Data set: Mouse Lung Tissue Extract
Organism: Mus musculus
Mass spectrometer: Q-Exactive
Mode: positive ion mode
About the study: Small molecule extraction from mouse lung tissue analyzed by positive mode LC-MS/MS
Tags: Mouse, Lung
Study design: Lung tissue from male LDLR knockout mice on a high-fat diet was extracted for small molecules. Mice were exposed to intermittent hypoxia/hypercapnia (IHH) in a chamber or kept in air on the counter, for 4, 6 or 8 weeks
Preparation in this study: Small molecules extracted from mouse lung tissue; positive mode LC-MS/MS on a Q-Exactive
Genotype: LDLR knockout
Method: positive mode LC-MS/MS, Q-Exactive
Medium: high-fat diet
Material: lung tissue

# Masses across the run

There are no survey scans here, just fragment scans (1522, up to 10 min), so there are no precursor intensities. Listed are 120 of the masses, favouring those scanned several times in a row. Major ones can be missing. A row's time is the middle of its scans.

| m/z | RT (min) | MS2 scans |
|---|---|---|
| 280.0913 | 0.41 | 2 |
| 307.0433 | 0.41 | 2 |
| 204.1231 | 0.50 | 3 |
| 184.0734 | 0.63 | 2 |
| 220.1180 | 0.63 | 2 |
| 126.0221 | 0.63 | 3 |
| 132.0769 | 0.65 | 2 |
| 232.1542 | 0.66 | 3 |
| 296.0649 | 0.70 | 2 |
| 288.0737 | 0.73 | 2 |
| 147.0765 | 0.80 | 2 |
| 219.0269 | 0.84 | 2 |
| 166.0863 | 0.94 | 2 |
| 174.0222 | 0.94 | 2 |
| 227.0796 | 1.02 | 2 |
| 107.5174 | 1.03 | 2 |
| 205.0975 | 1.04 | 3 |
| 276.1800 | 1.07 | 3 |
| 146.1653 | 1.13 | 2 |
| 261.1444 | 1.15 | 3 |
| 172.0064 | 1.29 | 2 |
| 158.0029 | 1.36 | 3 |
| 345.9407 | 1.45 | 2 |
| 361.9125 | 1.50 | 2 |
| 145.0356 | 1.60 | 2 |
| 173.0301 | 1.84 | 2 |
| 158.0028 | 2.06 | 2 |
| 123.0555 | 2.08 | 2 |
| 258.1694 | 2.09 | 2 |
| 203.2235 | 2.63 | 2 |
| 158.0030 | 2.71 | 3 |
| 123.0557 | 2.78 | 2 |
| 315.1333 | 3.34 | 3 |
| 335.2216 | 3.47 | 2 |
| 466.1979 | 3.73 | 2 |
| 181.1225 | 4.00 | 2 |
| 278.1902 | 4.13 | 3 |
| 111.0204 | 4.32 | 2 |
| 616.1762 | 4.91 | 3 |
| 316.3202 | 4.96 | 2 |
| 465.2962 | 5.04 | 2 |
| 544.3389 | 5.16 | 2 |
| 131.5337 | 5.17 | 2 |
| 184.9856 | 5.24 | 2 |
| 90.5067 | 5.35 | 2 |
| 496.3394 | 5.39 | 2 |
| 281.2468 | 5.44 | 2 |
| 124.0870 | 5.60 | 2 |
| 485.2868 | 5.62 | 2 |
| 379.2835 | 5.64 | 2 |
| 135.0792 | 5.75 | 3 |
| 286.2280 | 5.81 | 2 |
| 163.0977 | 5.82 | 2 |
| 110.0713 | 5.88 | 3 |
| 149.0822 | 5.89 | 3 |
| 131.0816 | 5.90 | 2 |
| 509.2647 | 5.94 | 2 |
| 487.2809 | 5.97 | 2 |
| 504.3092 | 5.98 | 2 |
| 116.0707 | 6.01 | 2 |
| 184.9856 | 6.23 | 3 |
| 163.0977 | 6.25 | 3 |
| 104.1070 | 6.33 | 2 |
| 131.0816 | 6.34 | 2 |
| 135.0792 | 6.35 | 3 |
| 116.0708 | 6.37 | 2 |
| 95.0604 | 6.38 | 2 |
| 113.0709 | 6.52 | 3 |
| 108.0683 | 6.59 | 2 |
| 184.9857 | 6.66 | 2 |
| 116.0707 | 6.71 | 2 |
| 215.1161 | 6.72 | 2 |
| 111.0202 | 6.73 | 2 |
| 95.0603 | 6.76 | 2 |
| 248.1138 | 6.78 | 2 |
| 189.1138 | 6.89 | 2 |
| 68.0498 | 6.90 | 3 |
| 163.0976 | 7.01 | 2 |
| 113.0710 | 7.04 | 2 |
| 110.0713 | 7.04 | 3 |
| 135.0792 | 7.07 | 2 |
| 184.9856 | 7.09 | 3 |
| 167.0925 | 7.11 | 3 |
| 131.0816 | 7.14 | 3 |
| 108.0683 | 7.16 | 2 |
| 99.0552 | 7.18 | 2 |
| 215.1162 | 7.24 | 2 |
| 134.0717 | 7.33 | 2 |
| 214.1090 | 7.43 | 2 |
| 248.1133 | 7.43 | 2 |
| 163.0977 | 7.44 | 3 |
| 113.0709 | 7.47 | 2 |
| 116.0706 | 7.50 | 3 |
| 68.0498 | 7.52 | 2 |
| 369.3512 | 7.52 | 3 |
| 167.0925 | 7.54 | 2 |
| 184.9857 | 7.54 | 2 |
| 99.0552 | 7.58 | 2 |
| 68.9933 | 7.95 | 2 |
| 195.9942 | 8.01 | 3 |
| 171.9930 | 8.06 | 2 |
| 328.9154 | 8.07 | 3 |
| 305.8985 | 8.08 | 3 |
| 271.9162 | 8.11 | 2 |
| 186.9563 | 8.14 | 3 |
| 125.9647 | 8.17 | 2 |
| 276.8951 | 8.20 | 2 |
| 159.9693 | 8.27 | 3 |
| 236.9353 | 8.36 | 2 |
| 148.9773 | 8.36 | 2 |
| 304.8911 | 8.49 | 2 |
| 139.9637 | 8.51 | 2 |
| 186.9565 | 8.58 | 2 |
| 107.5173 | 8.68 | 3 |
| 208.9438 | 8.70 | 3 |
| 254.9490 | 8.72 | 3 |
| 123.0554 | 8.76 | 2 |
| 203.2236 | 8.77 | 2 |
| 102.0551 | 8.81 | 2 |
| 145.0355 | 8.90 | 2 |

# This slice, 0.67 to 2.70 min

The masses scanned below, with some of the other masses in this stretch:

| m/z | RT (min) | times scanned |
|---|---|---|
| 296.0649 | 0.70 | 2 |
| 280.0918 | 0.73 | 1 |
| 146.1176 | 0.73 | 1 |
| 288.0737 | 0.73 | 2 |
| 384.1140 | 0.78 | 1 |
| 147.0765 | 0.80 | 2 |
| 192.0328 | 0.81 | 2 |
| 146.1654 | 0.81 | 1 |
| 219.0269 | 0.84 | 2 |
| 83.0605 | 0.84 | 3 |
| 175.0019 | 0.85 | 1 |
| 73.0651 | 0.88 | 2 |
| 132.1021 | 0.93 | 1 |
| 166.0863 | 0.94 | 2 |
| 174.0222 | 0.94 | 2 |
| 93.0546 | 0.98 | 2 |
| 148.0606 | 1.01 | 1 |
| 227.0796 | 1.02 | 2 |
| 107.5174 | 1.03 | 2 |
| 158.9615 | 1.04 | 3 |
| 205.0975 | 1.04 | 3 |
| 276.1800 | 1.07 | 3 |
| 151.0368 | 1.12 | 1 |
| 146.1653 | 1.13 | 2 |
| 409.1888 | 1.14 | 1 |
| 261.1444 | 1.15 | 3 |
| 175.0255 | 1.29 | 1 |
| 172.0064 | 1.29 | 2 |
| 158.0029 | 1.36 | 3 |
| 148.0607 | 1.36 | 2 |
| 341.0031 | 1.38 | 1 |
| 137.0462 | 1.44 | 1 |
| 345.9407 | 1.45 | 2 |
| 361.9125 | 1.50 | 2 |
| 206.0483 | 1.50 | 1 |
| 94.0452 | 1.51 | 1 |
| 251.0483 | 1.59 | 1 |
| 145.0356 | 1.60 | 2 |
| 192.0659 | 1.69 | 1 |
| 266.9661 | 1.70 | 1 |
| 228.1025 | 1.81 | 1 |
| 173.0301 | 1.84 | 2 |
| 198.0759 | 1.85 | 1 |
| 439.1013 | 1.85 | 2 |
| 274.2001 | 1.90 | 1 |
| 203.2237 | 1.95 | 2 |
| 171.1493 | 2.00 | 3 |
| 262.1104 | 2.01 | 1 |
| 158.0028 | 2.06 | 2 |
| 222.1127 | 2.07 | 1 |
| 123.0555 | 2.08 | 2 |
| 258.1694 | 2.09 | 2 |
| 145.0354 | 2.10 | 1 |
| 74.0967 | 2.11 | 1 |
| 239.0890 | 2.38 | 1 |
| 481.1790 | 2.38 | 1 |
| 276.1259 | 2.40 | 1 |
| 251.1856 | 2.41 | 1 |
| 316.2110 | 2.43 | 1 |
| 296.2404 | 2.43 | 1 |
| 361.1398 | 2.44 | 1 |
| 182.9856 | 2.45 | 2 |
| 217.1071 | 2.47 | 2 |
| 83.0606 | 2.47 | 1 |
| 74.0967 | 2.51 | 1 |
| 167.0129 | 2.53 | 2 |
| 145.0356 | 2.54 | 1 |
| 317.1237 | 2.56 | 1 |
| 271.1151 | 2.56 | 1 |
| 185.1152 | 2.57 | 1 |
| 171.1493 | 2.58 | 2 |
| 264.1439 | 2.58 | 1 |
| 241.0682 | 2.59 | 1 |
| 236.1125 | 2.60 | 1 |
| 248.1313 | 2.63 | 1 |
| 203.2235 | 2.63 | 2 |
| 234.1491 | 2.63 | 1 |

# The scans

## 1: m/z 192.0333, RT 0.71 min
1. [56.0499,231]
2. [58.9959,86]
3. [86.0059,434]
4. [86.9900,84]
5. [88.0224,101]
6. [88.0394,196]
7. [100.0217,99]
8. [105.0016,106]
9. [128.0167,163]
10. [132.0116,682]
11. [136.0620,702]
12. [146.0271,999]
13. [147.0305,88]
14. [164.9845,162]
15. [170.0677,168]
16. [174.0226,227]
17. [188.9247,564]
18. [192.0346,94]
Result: [M+H]+ of C6H9NO4S; best candidate, uncertain: 2-(carboxymethyl)-1,3-thiazolidine-4-carboxylic acid, O=C(O)CC1NC(C(=O)O)CS1.
Possible structures for C6H9NO4S [M+H]+ (probability): 2-(carboxymethyl)-1,3-thiazolidine-4-carboxylic acid, O=C(O)CC1NC(C(=O)O)CS1, p=56%; not listed, p=44%
Peak assignments: 56.0499: C3H6N+; 58.9959: C2H3S+; 86.0059: C3H4NS+; 86.9900: C3H3OS+; 88.0224: C3H6NS+; 88.0394: C3H6NO2+; 100.0217: C4H6NS+; 105.0016: C3H5O2S+; 128.0167: C5H6NOS+; 132.0116: C4H6NO2S+; 146.0271: C5H8NO2S+; 174.0226: C6H8NO3S+; 192.0346: C6H10NO4S+ precursor

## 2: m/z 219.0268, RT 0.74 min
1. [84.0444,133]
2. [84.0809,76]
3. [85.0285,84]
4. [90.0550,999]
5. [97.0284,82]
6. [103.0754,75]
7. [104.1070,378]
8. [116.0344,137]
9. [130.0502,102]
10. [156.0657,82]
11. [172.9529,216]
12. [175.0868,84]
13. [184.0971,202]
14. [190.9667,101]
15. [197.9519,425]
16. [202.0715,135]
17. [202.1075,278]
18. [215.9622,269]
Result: Low-mass fragments fit 130.0502 C5H8NO3+, 116.0344 C4H6NO3+, 90.0550 C3H8NO2+, 85.0285 C4H5O2+, 84.0444 C4H6NO+.

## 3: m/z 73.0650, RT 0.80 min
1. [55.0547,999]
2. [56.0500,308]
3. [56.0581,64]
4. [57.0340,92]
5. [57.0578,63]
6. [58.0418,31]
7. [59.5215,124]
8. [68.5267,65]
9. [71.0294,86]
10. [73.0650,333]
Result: Likely formula C4H8O ([M+H]+, ion C4H9O+).
Possible structures for C4H8O [M+H]+ (probability): 2-methylpropanal, CC(C)C=O, p=39%; Butanone, CCC(C)=O, p=11%; not listed, p=50%
Peak assignments: 55.0547: C4H7+; 57.0340: C3H5O+; 73.0650: C4H9O+ precursor

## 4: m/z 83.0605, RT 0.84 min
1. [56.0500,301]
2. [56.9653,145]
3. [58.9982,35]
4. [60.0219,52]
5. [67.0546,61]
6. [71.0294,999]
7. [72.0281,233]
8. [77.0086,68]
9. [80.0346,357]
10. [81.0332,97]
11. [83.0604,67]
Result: Ion formula probably C4H7N2+. This spectrum alone may not be enough to confirm it. Some main peaks are unassigned, so the spectrum may be mixed.

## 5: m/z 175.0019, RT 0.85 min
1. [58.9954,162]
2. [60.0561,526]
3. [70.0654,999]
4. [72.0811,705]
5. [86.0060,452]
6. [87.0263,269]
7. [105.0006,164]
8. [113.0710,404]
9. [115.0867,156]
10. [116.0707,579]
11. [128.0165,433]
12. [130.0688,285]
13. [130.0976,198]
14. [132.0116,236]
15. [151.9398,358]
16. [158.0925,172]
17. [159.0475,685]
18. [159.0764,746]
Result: No annotation.

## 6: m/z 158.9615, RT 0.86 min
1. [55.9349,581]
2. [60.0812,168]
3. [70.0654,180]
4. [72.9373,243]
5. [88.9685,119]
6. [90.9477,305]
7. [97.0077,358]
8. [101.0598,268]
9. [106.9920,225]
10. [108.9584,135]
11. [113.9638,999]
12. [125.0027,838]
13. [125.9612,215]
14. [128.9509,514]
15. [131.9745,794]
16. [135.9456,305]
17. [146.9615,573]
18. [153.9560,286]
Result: Reads as salt cluster ion.

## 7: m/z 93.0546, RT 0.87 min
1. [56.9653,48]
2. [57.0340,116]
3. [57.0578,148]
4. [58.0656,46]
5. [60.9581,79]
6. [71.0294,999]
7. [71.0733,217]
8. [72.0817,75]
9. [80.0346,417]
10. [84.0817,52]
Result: The ion is C3H9O3+. Some main peaks are unassigned, so the spectrum may be mixed.

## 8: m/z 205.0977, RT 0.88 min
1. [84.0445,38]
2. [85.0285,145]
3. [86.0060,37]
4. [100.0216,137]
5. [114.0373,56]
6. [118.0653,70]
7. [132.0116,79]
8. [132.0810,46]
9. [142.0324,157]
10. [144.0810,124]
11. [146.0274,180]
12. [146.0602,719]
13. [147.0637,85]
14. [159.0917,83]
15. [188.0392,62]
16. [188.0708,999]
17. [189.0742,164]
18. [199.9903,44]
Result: [M+H]+ of C11H12N2O2, probably Tryptophan, NC(Cc1c[nH]c2ccccc12)C(=O)O.
Possible structures for C11H12N2O2 [M+H]+ (probability): Tryptophan, NC(Cc1c[nH]c2ccccc12)C(=O)O, p=81%; not listed, p=19%
Peak assignments: 85.0285: C4H5O2+; 118.0653: C8H8N+ (*c1c[nH]c2ccccc12); 132.0810: C9H10N+ (*Cc1c[nH]c2ccccc12); 144.0810: C10H10N+; 146.0602: C9H8NO+; 159.0917: C10H11N2+ tryptophan immonium; 188.0708: C11H10NO2+

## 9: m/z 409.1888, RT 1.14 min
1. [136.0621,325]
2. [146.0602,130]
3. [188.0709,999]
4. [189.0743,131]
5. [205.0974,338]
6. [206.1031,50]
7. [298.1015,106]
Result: The ion is C22H25N4O4+. Likely class: Indoles and derivatives.
Peak assignments: 136.0621: C7H8N2O+•; 146.0602: C9H8NO+; 188.0709: C11H10NO2+; 205.0974: C11H13N2O2+

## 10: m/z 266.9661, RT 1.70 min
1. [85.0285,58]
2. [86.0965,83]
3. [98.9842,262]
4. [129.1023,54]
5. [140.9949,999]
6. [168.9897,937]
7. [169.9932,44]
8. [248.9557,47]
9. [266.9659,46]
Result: Likely formula C3H8O10P2 ([M+H]+, ion C3H9O10P2+).
Possible structures for C3H8O10P2 [M+H]+ (probability): 1,3-Bisphosphoglyceric acid, O=C(OP(=O)(O)O)C(O)COP(=O)(O)O, p=50%; 2,3-Bisphosphoglyceric acid, O=C(O)C(COP(=O)(O)O)OP(=O)(O)O, p=23%; phosphono 3-hydroxy-2-phosphonooxypropanoate, O=C(OP(=O)(O)O)C(CO)OP(=O)(O)O, p=8%; not listed, p=19%
Peak assignments: 98.9842: H4O4P+; 140.9949: C2H6O5P+; 168.9897: C3H6O6P+; 248.9557: C3H7O9P2+; 266.9659: C3H9O10P2+ precursor

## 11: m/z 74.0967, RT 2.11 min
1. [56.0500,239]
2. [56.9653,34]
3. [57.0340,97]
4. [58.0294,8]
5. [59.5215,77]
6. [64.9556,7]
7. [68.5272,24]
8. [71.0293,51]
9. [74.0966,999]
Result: Ion formula probably C4H12N+.

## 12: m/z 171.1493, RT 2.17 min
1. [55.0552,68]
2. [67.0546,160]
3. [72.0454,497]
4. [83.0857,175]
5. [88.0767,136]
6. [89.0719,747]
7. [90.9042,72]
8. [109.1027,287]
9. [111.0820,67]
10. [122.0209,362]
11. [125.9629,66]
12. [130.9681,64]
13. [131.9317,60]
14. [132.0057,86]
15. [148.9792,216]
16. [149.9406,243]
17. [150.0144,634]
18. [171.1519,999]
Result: Low-mass fragments fit 89.0719 C3H9N2O+, 88.0767 C4H10NO+, 83.0857 C6H11+, 72.0454 C3H6NO+, 67.0546 C5H7+, 55.0552 C4H7+.

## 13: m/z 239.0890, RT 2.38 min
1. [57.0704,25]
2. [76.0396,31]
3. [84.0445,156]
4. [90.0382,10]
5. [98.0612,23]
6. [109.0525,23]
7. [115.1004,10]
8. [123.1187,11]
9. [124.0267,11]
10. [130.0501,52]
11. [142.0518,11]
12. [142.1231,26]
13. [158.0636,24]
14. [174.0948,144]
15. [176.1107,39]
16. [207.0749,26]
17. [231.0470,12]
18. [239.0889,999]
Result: The ion is C10H16NaO5+. Another ion of the same compound would help confirm this.

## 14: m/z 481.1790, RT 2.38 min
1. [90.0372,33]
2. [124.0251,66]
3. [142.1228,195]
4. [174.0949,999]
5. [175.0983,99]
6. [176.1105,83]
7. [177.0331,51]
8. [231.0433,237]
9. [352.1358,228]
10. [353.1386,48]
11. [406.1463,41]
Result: Likely formula C18H32N4O7S2 ([M+H]+, ion C18H33N4O7S2+). Likely class: Carboxylic acids and derivatives.
Peak assignments: 142.1228: C8H16NO+; 174.0949: C8H16NOS+; 176.1105: C8H18NOS+; 352.1358: C13H26N3O4S2+; 406.1463: C16H28N3O5S2+

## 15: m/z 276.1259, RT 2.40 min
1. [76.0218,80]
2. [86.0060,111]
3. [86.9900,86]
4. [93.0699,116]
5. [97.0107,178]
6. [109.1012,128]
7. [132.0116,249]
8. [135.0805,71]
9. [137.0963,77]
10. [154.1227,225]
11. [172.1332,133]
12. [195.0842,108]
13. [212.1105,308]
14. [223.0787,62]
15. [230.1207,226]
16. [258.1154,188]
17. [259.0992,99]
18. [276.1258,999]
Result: [M+H]+ of C12H21NO4S; best candidate, uncertain: 2-(7-carboxyheptyl)-1,3-thiazolidine-4-carboxylic acid, O=C(O)CCCCCCCC1NC(C(=O)O)CS1.
Possible structures for C12H21NO4S [M+H]+ (probability): 2-(7-carboxyheptyl)-1,3-thiazolidine-4-carboxylic acid, O=C(O)CCCCCCCC1NC(C(=O)O)CS1, p=68%; not listed, p=32%
Peak assignments: 76.0218: C2H6NS+; 86.0060: C3H4NS+; 86.9900: C3H3OS+; 93.0699: C7H9+; 97.0107: C5H5S+; 109.1012: C8H13+; 132.0116: C4H6NO2S+; 135.0805: C9H11O+; 137.0963: C9H13O+; 154.1227: C9H16NO+; 172.1332: C9H18NO2+; 195.0842: C11H15OS+; 212.1105: C11H18NOS+; 223.0787: C12H15O2S+; 230.1207: C11H20NO2S+; 258.1154: C12H20NO3S+; 259.0992: C12H19O4S+; 276.1258: C12H22NO4S+ precursor

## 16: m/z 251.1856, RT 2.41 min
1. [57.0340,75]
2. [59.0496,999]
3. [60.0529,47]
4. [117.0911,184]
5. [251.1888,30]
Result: [M+H]+ of C12H26O5; best candidate, uncertain: Tetrapropylene glycol, CC(O)COC(C)COC(C)COC(C)CO.
Possible structures for C12H26O5 [M+H]+ (probability): Tetrapropylene glycol, CC(O)COC(C)COC(C)COC(C)CO, p=53%; CC(O)COCC(C)OC(C)COCC(C)O, p=7%; 1-[2-[2-(2-hydroxypropoxy)propoxy]propoxy]propan-2-ol, CC(O)COCC(C)OCC(C)OCC(C)O, p=6%; 3-[3-[3-(3-hydroxypropoxy)propoxy]propoxy]propan-1-ol, OCCCOCCCOCCCOCCCO, p=4%; not listed, p=30%
Peak assignments: 57.0340: C3H5O+; 59.0496: C3H7O+; 117.0911: C6H13O2+

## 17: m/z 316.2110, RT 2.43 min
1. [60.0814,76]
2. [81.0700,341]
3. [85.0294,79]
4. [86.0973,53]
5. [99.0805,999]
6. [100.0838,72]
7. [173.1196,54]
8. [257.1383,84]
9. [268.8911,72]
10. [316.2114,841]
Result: The ion is C16H30NO5+.
Peak assignments: 60.0814: C3H10N+; 81.0700: C6H9+; 85.0294: C4H5O2+; 86.0973: C5H12N+; 99.0805: C6H11O+; 257.1383: C13H21O5+; 316.2114: C16H30NO5+ precursor

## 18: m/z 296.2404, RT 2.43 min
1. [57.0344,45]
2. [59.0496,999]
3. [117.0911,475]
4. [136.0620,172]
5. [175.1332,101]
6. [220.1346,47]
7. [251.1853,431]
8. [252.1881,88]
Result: Ion formula probably C14H34NO5+.
Possible structures for C14H30O5 [M+NH4]+ (probability): CCOCC(C)OCC(C)OCC(C)OCC(C)O, p=27%; 2-[2-[2-(2-ethoxypropoxy)propoxy]propoxy]propan-1-ol, CCOC(C)COC(C)COC(C)COC(C)CO, p=8%; CCOCCCOCCCOCCCOCCCO (in silico), p=3%; not listed, p=62%
Peak assignments: 57.0344: C3H5O+; 59.0496: C3H7O+; 117.0911: C6H13O2+; 251.1853: C12H27O5+

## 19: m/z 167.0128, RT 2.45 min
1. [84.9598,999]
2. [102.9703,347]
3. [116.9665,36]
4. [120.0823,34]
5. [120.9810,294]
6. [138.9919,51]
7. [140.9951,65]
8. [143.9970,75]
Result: Reads as inorganic or metal-containing ion.

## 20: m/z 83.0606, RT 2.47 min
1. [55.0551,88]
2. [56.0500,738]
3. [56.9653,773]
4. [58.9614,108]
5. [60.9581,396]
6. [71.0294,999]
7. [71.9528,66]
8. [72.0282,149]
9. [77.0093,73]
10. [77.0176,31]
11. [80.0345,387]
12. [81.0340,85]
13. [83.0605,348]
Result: Ion formula probably C4H7N2+. This spectrum alone may not be enough to confirm it. Some main peaks are unassigned, so the spectrum may be mixed.

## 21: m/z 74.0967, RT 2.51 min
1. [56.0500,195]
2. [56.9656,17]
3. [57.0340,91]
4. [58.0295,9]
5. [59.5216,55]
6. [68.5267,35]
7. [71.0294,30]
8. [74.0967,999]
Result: Ion formula probably C4H12N+. A better scan would help confirm this.

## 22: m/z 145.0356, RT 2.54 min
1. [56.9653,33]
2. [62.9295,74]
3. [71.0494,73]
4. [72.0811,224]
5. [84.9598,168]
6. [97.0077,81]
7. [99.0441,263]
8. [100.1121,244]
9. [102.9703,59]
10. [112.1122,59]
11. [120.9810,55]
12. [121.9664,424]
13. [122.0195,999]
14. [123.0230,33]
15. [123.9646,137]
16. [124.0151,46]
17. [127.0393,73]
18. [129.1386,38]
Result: Unknown.

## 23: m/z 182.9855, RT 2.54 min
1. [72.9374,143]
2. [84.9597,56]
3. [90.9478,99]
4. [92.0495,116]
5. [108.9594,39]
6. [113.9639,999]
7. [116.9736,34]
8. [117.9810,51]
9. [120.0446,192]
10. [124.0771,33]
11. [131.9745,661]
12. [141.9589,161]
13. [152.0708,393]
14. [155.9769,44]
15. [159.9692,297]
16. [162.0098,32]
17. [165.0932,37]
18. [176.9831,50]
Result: Reads as inorganic or metal-containing ion.

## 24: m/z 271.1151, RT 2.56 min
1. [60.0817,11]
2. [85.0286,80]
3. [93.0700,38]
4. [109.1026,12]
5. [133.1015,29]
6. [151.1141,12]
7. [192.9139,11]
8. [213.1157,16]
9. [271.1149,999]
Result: Likely formula C11H20O6 ([M+Na]+, ion C11H20NaO6+). Another ion of the same compound would help confirm this.
Peak assignments: 85.0286: C4H5O2+; 93.0700: C7H9+; 133.1015: C10H13+; 271.1149: C11H20NaO6+ precursor

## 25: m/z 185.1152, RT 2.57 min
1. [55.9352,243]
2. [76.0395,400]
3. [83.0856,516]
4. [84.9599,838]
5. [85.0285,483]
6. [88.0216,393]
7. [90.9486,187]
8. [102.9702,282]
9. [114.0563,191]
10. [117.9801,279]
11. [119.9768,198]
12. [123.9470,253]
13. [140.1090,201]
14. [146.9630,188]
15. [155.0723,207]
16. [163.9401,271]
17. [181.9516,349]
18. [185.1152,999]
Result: No annotation.

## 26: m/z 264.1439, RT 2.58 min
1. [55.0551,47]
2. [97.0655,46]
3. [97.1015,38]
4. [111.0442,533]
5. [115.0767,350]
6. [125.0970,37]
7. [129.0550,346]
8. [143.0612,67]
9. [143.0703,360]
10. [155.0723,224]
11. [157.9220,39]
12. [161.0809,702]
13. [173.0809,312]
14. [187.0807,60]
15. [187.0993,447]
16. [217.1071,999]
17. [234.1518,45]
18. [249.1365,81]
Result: Ion formula probably C11H22NO6+.
Peak assignments: 55.0551: C4H7+; 97.0655: C6H9O+; 111.0442: C6H7O2+; 129.0550: C6H9O3+; 143.0703: C7H11O3+; 161.0809: C7H13O4+; 173.0809: C8H13O4+; 217.1071: C10H17O5+

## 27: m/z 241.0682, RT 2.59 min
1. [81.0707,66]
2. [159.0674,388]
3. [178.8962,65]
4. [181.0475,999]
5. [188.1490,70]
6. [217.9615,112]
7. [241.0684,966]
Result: [M+Na]+ of C9H14O6, probably triacetin, CC(=O)OCC(COC(C)=O)OC(C)=O. Likely class: Glycerolipids. A better scan would help confirm this.
Possible structures for C9H14O6 [M+Na]+ (probability): triacetin, CC(=O)OCC(COC(C)=O)OC(C)=O, p=84%; not listed, p=16%
Peak assignments: 81.0707: C6H9+; 181.0475: C7H10NaO4+; 241.0684: C9H14NaO6+ precursor

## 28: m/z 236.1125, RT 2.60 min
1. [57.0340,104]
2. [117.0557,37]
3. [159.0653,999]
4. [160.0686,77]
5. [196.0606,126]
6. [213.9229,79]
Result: Comes out with scan 27, and together they fit one molecule, C9H14O6, as [M+Na]+ there and [M+NH4]+ here. [M+NH4]+ of C9H14O6, probably triacetin, CC(=O)OCC(COC(C)=O)OC(C)=O.
Possible structures for C9H14O6 [M+NH4]+ (probability): triacetin, CC(=O)OCC(COC(C)=O)OC(C)=O, p=74%; 1,1-diacetyloxypropan-2-yl acetate, CC(=O)OC(C)C(OC(C)=O)OC(C)=O, p=9%; 2,2-diacetyloxypropyl acetate, CC(=O)OCC(C)(OC(C)=O)OC(C)=O, p=4%; not listed, p=13%
Peak assignments: 57.0340: C3H5O+; 159.0653: C7H11O4+

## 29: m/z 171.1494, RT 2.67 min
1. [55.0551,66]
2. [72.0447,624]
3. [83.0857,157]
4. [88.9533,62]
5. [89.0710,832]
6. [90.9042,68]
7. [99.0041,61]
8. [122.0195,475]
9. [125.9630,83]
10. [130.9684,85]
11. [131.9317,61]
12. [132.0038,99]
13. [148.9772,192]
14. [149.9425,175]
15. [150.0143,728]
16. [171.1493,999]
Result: The ion is C9H19N2O+. A better scan would help confirm this.

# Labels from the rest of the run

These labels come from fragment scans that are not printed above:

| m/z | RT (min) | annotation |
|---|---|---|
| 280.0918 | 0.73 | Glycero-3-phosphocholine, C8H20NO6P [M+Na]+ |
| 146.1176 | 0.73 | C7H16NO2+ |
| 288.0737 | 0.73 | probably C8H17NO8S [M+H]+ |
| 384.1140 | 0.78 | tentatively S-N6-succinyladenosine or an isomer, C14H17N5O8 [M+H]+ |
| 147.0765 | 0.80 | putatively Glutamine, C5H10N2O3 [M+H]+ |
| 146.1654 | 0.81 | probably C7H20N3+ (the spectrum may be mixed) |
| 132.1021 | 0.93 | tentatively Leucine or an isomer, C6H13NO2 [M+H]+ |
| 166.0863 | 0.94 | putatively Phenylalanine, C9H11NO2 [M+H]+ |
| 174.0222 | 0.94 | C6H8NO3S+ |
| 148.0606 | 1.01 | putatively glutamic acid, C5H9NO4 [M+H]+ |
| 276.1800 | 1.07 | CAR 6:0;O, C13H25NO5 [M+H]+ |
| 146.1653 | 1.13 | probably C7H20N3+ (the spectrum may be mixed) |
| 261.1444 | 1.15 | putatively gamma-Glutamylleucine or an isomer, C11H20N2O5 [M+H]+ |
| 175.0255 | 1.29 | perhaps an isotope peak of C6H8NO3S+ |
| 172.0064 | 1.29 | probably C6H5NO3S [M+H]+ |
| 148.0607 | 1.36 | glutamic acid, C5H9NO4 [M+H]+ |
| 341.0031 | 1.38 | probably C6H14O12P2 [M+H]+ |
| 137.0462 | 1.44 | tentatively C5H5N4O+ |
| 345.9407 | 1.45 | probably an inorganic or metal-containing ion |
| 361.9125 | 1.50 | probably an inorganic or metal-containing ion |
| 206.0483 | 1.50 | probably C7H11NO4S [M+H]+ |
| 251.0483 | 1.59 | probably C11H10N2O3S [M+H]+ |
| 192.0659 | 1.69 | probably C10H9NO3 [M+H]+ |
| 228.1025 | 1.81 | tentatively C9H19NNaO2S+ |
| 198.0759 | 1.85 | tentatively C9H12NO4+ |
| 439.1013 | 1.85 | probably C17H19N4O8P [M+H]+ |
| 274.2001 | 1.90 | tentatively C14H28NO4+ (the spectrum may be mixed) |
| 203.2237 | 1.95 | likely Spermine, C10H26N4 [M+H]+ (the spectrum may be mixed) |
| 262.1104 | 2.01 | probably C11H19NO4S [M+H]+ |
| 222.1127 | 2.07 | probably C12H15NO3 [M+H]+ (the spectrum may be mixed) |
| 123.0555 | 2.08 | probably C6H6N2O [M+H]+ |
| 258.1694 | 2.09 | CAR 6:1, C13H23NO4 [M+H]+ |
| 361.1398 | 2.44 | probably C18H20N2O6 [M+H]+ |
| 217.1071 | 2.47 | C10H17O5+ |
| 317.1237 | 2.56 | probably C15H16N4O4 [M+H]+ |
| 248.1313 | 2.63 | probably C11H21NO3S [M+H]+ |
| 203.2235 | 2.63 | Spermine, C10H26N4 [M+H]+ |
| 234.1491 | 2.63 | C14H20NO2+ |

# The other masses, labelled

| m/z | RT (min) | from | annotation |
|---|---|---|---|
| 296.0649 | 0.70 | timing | probably [M+K]+ of the molecule that gives 280.0918 (Glycero-3-phosphocholine) |
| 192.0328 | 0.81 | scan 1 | tentatively 2-(carboxymethyl)-1,3-thiazolidine-4-carboxylic acid, C6H9NO4S [M+H]+ |
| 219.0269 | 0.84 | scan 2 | not assigned |
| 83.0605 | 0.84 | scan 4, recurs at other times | tentatively C4H7N2+ (the spectrum may be mixed) (perhaps background, or a peak's tail) |
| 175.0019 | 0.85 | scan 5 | not assigned |
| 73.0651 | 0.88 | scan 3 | probably C4H8O [M+H]+ |
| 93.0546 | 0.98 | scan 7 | probably C3H9O3+ (the spectrum may be mixed) |
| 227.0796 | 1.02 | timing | probably [M+Na]+ of the molecule that gives 205.0975 (likely Tryptophan) |
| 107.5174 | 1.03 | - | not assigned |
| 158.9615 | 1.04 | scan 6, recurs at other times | probably a salt cluster ion (perhaps background, or a peak's tail) |
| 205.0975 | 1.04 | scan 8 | likely Tryptophan, C11H12N2O2 [M+H]+ |
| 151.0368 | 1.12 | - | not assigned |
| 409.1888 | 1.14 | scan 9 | C22H25N4O4+ |
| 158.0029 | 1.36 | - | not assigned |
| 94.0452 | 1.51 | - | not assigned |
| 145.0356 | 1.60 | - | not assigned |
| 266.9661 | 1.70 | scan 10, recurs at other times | probably C3H8O10P2 [M+H]+ (perhaps background, or a peak's tail) |
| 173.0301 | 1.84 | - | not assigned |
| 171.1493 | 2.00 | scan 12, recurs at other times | not assigned (perhaps background, or a peak's tail) |
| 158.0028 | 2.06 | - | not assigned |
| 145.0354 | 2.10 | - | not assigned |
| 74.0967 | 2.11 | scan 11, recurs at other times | tentatively C4H12N+ (perhaps background, or a peak's tail) |
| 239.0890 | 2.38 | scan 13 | probably C10H16NaO5+ |
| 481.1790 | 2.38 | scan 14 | probably C18H32N4O7S2 [M+H]+ |
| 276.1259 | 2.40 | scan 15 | tentatively 2-(7-carboxyheptyl)-1,3-thiazolidine-4-carboxylic acid, C12H21NO4S [M+H]+ |
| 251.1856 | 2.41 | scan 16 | tentatively Tetrapropylene glycol, C12H26O5 [M+H]+, usually a lab contaminant |
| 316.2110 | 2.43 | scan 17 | C16H30NO5+ |
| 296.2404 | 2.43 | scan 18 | tentatively C14H34NO5+ |
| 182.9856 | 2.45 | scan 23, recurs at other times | probably an inorganic or metal-containing ion (perhaps background, or a peak's tail) |
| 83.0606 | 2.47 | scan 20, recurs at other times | tentatively C4H7N2+ (the spectrum may be mixed) (perhaps background, or a peak's tail) |
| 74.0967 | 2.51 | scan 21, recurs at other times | tentatively C4H12N+ (perhaps background, or a peak's tail) |
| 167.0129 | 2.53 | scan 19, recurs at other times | probably an inorganic or metal-containing ion (perhaps background, or a peak's tail) |
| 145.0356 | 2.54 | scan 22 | not assigned |
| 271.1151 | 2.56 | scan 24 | probably C11H20O6 [M+Na]+ |
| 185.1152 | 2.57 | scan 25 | not assigned |
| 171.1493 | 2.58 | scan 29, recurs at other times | probably C9H19N2O+ (perhaps background, or a peak's tail) |
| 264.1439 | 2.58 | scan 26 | tentatively C11H22NO6+ |
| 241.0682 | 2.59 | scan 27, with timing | probably [M+Na]+ of the molecule that gives 236.1125 (likely triacetin) |
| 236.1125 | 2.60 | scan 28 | likely triacetin, C9H14O6 [M+NH4]+ |

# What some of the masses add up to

- At 0.73 min, 2 masses probably come from one molecule, Glycero-3-phosphocholine (C8H20NO6P): 280.0918 [M+Na]+ and 296.0649 [M+K]+.
- At 1.04 min, 2 masses probably come from one molecule, likely Tryptophan (C11H12N2O2): 205.0975 [M+H]+ and 227.0796 [M+Na]+.
- At 2.60 min, 2 masses probably come from one molecule, likely triacetin (C9H14O6): 236.1125 [M+NH4]+ and 241.0682 [M+Na]+.